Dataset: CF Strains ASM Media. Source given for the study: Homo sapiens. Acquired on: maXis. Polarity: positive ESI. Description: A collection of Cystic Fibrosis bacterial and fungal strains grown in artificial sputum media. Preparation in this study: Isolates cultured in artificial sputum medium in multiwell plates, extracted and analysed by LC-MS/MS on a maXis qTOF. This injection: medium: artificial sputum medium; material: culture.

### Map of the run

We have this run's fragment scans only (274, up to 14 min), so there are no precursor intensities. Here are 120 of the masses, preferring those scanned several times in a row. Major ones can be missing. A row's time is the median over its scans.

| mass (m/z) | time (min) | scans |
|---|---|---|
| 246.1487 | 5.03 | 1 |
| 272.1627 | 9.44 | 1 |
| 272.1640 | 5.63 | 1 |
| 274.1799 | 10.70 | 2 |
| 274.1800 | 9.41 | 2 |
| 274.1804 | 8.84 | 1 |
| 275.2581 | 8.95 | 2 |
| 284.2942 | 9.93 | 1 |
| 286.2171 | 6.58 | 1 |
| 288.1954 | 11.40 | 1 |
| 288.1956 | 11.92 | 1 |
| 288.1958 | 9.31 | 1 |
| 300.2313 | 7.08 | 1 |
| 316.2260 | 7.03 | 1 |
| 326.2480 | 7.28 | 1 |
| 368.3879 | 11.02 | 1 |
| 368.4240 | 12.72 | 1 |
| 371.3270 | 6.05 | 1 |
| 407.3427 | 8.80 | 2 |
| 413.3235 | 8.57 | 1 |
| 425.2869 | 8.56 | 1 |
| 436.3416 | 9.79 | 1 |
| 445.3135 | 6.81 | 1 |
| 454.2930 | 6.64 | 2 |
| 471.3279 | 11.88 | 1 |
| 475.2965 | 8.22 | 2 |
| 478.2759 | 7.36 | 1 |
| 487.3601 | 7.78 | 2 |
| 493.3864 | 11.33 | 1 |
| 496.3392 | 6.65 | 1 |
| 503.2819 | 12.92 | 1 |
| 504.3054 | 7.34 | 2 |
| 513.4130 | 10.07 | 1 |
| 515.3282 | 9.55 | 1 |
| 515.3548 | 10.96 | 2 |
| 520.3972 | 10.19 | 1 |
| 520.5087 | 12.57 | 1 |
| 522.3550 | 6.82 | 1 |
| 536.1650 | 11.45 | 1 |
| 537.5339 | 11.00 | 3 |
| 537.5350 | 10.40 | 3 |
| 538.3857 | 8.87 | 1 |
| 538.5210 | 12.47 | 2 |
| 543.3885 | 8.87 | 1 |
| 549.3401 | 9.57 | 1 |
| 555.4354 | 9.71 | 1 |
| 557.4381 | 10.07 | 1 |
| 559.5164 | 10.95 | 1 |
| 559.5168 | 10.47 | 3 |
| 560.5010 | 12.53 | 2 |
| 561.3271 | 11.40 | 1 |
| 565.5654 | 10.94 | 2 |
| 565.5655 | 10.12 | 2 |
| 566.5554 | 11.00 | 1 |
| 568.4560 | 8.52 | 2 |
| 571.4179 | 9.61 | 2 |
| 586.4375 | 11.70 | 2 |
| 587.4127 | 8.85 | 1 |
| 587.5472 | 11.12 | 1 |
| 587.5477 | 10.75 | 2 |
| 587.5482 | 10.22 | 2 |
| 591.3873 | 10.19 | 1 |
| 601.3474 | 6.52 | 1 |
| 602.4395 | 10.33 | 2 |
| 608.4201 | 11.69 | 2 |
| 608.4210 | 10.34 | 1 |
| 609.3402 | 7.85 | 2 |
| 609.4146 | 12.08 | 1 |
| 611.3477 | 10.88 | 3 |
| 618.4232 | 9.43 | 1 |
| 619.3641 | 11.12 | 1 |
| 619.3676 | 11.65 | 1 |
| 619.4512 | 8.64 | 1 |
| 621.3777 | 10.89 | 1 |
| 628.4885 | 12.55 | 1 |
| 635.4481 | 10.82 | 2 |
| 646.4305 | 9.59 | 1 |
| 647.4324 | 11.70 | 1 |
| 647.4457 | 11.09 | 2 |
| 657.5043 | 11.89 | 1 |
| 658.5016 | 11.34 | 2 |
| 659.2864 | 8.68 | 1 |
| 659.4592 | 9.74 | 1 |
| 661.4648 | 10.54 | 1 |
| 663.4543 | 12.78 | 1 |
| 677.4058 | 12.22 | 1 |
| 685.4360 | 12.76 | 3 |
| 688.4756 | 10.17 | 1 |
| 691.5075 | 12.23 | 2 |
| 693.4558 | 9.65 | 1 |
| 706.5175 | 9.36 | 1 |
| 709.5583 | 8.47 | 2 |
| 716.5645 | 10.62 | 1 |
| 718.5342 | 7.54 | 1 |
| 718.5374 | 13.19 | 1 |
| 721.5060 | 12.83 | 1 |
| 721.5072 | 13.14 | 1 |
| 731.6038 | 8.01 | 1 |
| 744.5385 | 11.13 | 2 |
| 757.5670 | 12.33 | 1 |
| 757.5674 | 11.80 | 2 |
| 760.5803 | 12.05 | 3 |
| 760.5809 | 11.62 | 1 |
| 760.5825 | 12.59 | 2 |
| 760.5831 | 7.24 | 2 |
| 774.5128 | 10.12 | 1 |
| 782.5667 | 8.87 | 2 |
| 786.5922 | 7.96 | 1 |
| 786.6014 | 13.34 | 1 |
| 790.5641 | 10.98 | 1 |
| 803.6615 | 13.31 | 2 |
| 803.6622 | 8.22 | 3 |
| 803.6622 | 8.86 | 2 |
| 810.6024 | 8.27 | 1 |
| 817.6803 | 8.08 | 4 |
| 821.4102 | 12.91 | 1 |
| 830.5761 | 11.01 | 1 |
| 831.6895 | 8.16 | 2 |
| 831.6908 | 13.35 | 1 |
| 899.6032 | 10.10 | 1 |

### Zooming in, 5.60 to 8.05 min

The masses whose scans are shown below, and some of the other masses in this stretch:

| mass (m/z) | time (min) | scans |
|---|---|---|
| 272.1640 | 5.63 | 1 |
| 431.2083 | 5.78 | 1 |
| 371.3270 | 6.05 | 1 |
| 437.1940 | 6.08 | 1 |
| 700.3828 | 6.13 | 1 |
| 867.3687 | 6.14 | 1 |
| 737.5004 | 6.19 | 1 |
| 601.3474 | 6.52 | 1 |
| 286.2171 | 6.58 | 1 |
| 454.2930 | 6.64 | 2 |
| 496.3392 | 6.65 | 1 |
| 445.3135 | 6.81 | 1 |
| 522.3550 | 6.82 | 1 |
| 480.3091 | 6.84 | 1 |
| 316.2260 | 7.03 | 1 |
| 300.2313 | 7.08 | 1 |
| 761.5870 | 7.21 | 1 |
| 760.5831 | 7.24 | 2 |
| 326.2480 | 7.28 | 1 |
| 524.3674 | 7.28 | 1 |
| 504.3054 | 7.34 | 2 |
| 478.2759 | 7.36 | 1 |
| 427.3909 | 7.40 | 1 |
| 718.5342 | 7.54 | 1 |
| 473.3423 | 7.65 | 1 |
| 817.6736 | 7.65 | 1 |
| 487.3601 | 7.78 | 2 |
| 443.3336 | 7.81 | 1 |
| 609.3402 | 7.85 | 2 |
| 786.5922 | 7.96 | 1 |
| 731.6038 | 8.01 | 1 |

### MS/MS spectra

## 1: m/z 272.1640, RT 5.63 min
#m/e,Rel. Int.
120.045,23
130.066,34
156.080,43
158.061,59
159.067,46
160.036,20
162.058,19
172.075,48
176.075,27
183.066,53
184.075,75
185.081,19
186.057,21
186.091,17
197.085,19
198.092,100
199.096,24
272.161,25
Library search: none. No formula scored well. Low-mass fragments fit 130.066 C9H8N+. Commonly read as 130.066 (indole methylene), though other structures fit.

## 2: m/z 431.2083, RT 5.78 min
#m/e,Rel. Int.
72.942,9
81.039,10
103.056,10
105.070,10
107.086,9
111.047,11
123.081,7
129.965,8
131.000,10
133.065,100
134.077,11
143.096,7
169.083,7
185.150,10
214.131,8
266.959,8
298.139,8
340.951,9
Ion formula probably C24H31O7+. This scan alone may not settle the call. Estimated probability 0.79.
Annotated peaks: m/z 133.065 C9H9O+ | m/z 123.081 C8H11O+ | m/z 107.086 C8H11+ | m/z 105.070 C8H9+

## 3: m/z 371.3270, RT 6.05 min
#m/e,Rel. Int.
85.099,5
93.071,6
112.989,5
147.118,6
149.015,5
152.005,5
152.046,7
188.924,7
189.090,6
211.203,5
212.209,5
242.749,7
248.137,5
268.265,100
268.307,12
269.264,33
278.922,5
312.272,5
Ion formula probably C21H43N2O3+. This scan alone may not settle the call. Estimated probability 0.86.
Annotated peaks: m/z 268.265 C17H34NO+ | m/z 93.071 C7H9+

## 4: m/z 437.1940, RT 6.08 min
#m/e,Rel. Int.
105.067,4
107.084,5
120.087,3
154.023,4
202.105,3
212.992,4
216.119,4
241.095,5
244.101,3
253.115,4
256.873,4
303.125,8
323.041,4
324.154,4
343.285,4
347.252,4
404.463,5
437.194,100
Ion formula probably C24H30NaO6+. This scan alone may not settle the call.

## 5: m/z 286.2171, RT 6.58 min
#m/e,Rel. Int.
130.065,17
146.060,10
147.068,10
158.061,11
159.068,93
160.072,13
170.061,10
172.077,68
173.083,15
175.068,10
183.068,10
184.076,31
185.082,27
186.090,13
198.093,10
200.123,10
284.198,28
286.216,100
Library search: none. No formula scored well.

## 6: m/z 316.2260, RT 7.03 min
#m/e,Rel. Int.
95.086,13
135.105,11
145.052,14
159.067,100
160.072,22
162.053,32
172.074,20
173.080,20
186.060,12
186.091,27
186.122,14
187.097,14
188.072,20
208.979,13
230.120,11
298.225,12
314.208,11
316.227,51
Ion formula probably C20H30NO2+. Estimated probability 0.58. Likely class: Quinolines and derivatives.
Annotated peaks: m/z 316.227 precursor | m/z 188.072 C11H10NO2+ | m/z 186.091 C12H12NO+ | m/z 172.074 C11H10NO+ | m/z 95.086 C7H11+

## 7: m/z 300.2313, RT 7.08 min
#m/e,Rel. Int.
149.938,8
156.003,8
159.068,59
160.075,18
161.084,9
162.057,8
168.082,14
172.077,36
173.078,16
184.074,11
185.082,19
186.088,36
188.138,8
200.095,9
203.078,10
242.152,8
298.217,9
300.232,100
The ion is C20H30NO+. This scan alone may not settle the call.

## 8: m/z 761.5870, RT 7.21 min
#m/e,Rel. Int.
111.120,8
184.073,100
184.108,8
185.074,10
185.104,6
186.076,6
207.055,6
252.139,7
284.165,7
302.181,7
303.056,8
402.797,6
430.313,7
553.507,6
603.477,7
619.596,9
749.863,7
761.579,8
Tentatively the lipid PC 34:1 (C42H82NO8P, [M+H]+). What was isolated is the M+1 isotope of that ion. Estimated probability 0.64.

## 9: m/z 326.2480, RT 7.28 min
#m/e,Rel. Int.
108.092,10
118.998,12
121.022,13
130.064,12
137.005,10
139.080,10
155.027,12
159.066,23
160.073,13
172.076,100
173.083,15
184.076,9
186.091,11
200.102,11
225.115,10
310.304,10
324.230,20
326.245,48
C22H32NO+; most likely C22H31NO as [M+H]+. No structure assigned. Estimated probability 0.80. Likely class: Quinolines and derivatives.
Annotated peaks: m/z 326.245 precursor | m/z 186.091 C12H12NO+ | m/z 184.076 C12H10NO+ | m/z 172.076 C11H10NO+ | m/z 130.064 C9H8N+

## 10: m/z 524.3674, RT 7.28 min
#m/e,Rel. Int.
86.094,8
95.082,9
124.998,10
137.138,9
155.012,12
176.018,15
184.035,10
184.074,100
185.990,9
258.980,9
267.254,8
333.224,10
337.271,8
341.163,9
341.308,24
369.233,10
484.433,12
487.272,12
Ion formula probably C26H55NO7P+. Estimated probability 0.52.
Annotated peaks: m/z 184.074 C5H15NO4P+

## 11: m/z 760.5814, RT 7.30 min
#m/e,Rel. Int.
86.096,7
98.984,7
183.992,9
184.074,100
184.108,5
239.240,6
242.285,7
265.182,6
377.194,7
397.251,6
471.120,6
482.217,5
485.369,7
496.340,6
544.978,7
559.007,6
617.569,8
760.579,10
[M+H]+ of PC 34:1, C42H82NO8P (rule-based lipid annotation).
Annotated peaks: m/z 760.579 precursor | m/z 496.340 C24H51NO7P+ | m/z 265.182 C16H25O3+ | m/z 242.285 C16H36N+ | m/z 184.074 C5H15NO4P+ | m/z 98.984 H4O4P+ | m/z 86.096 C5H12N+

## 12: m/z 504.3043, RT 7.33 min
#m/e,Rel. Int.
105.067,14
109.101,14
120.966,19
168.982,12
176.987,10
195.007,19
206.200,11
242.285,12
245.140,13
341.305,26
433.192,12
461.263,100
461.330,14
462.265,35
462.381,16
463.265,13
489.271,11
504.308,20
Tentatively the lipid LPE 18:0 (C23H48NO7P, [M+Na]+). Estimated probability 0.50.
Annotated peaks: m/z 504.308 precursor | m/z 461.263 C21H43NaO7P+ (loss of C2H5N) | m/z 341.305 C21H41O3+ | m/z 242.285 C16H36N+ | m/z 109.101 C8H13+

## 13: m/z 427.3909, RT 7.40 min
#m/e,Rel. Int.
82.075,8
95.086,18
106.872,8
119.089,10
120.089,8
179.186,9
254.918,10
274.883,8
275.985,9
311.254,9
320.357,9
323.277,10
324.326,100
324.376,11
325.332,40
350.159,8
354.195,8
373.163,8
C25H51N2O3+; most likely C25H50N2O3 as [M+H]+. No structure assigned. Estimated probability 0.74.
Chance of each structure for C25H50N2O3 [M+H]+: carboxymethyl-dimethyl-[3-(octadecanoylamino)propyl]azanium, CCCCCCCCCCCCCCCCCC(=O)NCCC[N+](C)(C)CC(=O)[O-], p=38% | CC(C)CCCCCCCCCCCCCCC(=O)NCCC[N+](C)(C)CC(=O)[O-], p=8% | none of these, p=54%
Annotated peaks: m/z 324.326 C21H42NO+ | m/z 95.086 C7H11+

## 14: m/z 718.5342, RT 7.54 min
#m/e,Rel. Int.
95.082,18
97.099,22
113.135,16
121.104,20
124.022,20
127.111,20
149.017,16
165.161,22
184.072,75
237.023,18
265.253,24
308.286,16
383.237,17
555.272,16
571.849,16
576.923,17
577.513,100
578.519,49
Ion formula probably C39H77NO8P+. Much of the strong signal is not assigned to this ion.

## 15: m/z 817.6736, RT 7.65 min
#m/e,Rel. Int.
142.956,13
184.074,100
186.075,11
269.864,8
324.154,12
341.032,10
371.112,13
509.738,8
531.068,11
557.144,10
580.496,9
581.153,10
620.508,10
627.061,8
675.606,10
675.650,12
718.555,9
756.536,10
Tentatively the lipid SM 41:1;O3 (C46H93N2O7P, [M+H]+). This scan alone may not settle the call. Estimated probability 0.67.
Annotated peaks: m/z 675.650 C40H88N2O3P+ | m/z 675.606 C40H84O5P+ | m/z 186.075 C8H12NO4+ | m/z 184.074 C5H15NO4P+

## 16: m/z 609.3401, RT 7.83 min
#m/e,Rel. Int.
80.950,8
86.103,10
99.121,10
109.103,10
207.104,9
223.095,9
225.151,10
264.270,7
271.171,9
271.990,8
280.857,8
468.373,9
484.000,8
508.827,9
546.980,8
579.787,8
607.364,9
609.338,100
Ion formula probably C34H50NaO8+. Another ion of the same compound would help confirm this.

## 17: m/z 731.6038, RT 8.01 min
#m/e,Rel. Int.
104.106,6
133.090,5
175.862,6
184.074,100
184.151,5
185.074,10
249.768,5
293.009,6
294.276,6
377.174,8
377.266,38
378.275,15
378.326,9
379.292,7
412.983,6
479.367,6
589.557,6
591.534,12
Lipid: SM 36:1;O2 (C41H83N2O6P, [M+H]+).
Annotated peaks: m/z 378.275 C19H41NO4P+ | m/z 184.074 C5H15NO4P+ | m/z 104.106 C5H14NO+

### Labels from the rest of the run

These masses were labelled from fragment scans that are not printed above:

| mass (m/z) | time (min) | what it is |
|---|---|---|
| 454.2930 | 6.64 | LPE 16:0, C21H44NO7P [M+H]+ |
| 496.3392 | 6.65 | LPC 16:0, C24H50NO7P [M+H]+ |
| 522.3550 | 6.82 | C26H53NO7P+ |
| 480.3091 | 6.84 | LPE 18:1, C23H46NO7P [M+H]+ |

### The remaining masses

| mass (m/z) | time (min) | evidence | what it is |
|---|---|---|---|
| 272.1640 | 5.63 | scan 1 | not assigned |
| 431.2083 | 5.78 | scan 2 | tentatively C24H31O7+ |
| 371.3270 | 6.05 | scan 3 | tentatively C21H43N2O3+ |
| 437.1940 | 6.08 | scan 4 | tentatively C24H30NaO6+ |
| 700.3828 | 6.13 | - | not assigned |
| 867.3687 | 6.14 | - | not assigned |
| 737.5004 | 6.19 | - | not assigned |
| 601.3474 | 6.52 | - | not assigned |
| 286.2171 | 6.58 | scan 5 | not assigned |
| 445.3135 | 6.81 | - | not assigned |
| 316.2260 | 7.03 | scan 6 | tentatively C20H30NO2+ |
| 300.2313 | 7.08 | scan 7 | probably C20H30NO+ |
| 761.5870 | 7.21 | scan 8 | perhaps an isotope peak of C42H83NO8P+ |
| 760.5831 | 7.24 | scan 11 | PC 34:1, C42H82NO8P [M+H]+ |
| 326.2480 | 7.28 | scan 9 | probably C22H31NO [M+H]+ |
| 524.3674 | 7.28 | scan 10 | tentatively C26H55NO7P+ |
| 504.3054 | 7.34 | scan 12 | tentatively LPE 18:0, C23H48NO7P [M+Na]+ |
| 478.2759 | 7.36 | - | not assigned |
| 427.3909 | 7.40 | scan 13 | probably C25H50N2O3 [M+H]+ |
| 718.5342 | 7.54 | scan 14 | tentatively C39H77NO8P+ (the spectrum may be mixed) |
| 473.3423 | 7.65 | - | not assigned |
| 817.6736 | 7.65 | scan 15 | tentatively SM 41:1;O3, C46H93N2O7P [M+H]+ |
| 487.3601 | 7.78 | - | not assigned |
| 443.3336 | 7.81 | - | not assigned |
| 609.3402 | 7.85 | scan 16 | tentatively C34H50NaO8+ |
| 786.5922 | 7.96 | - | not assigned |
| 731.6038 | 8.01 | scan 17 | SM 36:1;O2, C41H83N2O6P [M+H]+ |